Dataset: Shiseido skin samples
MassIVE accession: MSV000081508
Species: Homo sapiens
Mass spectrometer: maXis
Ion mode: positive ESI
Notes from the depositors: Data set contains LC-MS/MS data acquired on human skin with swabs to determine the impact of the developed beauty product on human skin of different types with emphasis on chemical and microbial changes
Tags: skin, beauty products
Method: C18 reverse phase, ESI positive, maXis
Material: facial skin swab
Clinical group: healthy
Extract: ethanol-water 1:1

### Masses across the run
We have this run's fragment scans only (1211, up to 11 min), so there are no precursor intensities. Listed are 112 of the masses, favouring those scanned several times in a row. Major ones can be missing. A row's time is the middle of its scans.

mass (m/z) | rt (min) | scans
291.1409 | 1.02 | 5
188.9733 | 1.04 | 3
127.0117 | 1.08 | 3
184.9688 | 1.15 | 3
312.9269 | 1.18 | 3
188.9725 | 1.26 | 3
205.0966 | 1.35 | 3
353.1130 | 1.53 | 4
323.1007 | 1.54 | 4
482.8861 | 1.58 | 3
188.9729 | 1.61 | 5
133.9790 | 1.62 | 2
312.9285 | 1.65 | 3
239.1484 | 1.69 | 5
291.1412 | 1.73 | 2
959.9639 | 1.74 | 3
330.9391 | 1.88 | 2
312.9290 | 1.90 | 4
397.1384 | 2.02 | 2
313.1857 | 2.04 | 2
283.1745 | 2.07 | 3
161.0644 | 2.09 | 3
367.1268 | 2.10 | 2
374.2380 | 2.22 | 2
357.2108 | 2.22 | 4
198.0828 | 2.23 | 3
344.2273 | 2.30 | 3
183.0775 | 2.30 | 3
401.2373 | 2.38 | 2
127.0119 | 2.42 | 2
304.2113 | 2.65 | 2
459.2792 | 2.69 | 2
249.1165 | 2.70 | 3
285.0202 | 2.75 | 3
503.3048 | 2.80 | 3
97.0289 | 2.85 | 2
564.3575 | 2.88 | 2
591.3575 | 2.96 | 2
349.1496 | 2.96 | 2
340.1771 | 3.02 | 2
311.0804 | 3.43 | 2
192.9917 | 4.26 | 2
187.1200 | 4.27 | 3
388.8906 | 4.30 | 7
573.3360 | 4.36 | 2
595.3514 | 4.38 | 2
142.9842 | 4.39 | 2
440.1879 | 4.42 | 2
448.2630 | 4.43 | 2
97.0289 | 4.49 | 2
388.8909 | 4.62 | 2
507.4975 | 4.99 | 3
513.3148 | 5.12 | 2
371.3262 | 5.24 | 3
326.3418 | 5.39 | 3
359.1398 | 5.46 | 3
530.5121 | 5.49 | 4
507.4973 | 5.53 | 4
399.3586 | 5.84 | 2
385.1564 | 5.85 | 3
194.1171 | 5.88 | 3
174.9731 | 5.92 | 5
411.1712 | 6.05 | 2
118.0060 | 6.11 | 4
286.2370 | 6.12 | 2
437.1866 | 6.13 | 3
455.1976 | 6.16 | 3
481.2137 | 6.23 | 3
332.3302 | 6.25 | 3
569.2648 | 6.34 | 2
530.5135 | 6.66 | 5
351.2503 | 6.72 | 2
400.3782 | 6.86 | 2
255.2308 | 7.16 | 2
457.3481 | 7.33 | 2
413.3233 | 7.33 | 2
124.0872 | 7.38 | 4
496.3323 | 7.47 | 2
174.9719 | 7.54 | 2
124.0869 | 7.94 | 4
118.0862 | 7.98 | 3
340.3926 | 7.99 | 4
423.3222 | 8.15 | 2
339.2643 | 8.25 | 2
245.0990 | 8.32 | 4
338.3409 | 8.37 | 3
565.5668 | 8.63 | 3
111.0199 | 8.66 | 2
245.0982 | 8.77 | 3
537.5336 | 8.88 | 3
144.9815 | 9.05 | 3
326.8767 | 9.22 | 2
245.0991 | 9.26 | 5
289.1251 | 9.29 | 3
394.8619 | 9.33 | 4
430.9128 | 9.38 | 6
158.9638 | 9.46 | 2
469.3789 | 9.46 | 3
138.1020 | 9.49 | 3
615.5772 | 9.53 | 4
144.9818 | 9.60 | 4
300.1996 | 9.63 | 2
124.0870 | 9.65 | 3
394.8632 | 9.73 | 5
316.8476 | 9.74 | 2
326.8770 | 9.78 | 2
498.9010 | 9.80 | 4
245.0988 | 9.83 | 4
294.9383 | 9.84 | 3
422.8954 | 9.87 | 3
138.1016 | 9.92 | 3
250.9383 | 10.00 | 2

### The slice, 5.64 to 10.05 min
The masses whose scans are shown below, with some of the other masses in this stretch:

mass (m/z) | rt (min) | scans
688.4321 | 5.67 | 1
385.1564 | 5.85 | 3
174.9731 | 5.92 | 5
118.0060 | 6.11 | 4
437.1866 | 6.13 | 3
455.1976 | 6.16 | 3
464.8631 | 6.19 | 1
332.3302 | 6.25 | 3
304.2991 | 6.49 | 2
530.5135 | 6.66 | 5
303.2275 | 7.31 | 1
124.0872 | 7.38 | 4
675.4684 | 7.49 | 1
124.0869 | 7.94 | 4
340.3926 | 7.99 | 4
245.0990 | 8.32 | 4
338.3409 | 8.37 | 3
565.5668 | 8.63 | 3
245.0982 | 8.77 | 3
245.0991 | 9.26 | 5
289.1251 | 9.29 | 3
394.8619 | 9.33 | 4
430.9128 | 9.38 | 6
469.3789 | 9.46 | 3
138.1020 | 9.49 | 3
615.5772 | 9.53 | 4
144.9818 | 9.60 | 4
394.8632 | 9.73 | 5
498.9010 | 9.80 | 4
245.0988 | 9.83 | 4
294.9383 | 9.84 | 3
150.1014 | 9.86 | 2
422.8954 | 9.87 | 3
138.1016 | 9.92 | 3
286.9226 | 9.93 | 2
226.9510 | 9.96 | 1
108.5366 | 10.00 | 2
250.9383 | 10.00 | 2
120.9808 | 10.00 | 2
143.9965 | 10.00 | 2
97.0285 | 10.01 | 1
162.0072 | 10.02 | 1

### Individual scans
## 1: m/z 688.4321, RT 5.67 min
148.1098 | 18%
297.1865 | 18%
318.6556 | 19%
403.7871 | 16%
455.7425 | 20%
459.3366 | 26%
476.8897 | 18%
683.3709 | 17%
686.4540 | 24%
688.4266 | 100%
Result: No confident match or formula.

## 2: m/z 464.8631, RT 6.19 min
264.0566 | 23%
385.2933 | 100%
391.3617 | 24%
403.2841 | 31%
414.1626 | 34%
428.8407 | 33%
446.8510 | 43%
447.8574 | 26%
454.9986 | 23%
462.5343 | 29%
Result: Neutral losses: H2O to 446.8510, 2 H2O to 428.8407.

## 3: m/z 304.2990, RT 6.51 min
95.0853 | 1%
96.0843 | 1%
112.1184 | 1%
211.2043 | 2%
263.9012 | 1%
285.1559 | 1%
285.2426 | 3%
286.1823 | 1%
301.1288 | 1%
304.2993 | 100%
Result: Not annotated.

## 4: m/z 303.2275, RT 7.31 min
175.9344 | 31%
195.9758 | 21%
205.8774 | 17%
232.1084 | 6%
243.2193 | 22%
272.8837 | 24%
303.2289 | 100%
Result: Best ion formula, uncertain: C18H32NaO2+. Another ion of the same compound would help confirm this.

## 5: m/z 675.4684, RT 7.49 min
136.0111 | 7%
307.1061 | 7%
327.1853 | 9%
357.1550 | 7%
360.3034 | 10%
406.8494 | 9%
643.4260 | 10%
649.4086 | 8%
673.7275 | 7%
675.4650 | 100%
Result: Best ion formula, uncertain: C34H68NaO11+. Another ion of the same compound would help confirm this.

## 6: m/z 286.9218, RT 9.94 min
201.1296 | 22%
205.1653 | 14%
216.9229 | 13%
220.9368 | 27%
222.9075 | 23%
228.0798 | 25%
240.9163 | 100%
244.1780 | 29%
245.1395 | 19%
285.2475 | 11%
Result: Reads as inorganic or metal-containing ion. A better scan would help confirm this. (p = 0.73)

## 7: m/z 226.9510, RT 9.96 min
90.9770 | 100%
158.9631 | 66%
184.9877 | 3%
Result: Reads as salt cluster ion. (p = 0.97)

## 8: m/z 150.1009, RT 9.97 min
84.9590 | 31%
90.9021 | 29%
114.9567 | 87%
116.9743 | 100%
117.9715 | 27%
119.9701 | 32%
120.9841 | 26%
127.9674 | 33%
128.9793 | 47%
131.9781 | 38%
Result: Best ion formula, uncertain: C8H12N3+. A better scan would help confirm this. Much of the strong signal is not assigned to this ion.

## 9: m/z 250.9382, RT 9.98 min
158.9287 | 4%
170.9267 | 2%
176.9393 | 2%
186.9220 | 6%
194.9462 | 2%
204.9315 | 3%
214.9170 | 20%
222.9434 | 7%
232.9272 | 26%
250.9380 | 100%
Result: Reads as inorganic or metal-containing ion. (p = 0.80)

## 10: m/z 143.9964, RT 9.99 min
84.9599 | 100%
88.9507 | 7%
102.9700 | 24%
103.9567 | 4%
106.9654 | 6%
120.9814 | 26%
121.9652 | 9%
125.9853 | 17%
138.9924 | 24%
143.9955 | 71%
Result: Reads as inorganic or metal-containing ion. (p = 0.80)

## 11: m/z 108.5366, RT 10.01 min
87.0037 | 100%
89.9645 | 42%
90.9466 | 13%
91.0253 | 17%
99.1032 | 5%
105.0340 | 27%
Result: Reads as inorganic or metal-containing ion. A better scan would help confirm this. (p = 0.78)

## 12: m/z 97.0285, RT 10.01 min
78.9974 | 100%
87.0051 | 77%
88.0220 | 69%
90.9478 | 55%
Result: Best ion formula, uncertain: C5H5O2+. A better scan would help confirm this.

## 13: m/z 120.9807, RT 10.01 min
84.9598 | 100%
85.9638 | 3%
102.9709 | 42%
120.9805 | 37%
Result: Reads as inorganic or metal-containing ion. (p = 0.80)

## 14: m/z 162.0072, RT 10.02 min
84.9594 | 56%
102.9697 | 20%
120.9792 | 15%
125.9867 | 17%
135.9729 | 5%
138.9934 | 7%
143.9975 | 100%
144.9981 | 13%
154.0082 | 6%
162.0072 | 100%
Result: Reads as inorganic or metal-containing ion. (p = 0.80)

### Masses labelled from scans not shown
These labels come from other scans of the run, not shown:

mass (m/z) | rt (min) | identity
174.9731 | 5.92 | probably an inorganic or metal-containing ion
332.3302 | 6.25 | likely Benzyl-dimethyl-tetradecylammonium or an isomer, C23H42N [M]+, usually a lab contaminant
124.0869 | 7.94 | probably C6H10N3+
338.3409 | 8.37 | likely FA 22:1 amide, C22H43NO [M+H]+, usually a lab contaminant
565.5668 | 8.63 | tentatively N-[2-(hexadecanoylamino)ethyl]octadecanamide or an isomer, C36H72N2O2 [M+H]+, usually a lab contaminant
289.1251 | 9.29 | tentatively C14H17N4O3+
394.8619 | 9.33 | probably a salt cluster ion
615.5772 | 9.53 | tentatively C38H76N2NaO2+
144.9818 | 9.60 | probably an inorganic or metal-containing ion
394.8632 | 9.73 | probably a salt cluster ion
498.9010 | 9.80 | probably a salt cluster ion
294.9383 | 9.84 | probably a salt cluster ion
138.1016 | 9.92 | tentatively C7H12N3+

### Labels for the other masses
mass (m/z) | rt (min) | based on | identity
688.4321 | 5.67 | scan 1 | unlabelled
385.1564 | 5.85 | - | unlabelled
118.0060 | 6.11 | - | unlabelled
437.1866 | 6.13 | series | likely an ethoxylated polymer, one of a series with steps of C2H4O
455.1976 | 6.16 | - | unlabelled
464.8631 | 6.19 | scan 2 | unlabelled
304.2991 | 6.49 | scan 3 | unlabelled
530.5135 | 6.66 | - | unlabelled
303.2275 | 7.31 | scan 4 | tentatively C18H32NaO2+
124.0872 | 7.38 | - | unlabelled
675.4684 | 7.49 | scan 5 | tentatively C34H68NaO11+
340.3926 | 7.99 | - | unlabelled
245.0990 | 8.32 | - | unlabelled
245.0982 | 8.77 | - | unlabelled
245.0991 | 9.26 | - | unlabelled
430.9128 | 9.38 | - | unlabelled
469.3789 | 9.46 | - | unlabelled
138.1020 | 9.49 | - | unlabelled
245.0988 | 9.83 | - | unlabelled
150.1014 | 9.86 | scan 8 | tentatively C8H12N3+ (the spectrum may be mixed)
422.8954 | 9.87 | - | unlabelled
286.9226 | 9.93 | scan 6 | probably an inorganic or metal-containing ion
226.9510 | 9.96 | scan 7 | probably a salt cluster ion
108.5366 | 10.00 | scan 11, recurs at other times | probably an inorganic or metal-containing ion (perhaps background, or a peak's tail)
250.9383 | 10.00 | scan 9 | probably an inorganic or metal-containing ion
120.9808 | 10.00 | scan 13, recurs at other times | probably an inorganic or metal-containing ion (perhaps background, or a peak's tail)
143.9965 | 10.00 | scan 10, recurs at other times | probably an inorganic or metal-containing ion (perhaps background, or a peak's tail)
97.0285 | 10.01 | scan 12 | tentatively C5H5O2+
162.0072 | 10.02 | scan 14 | probably an inorganic or metal-containing ion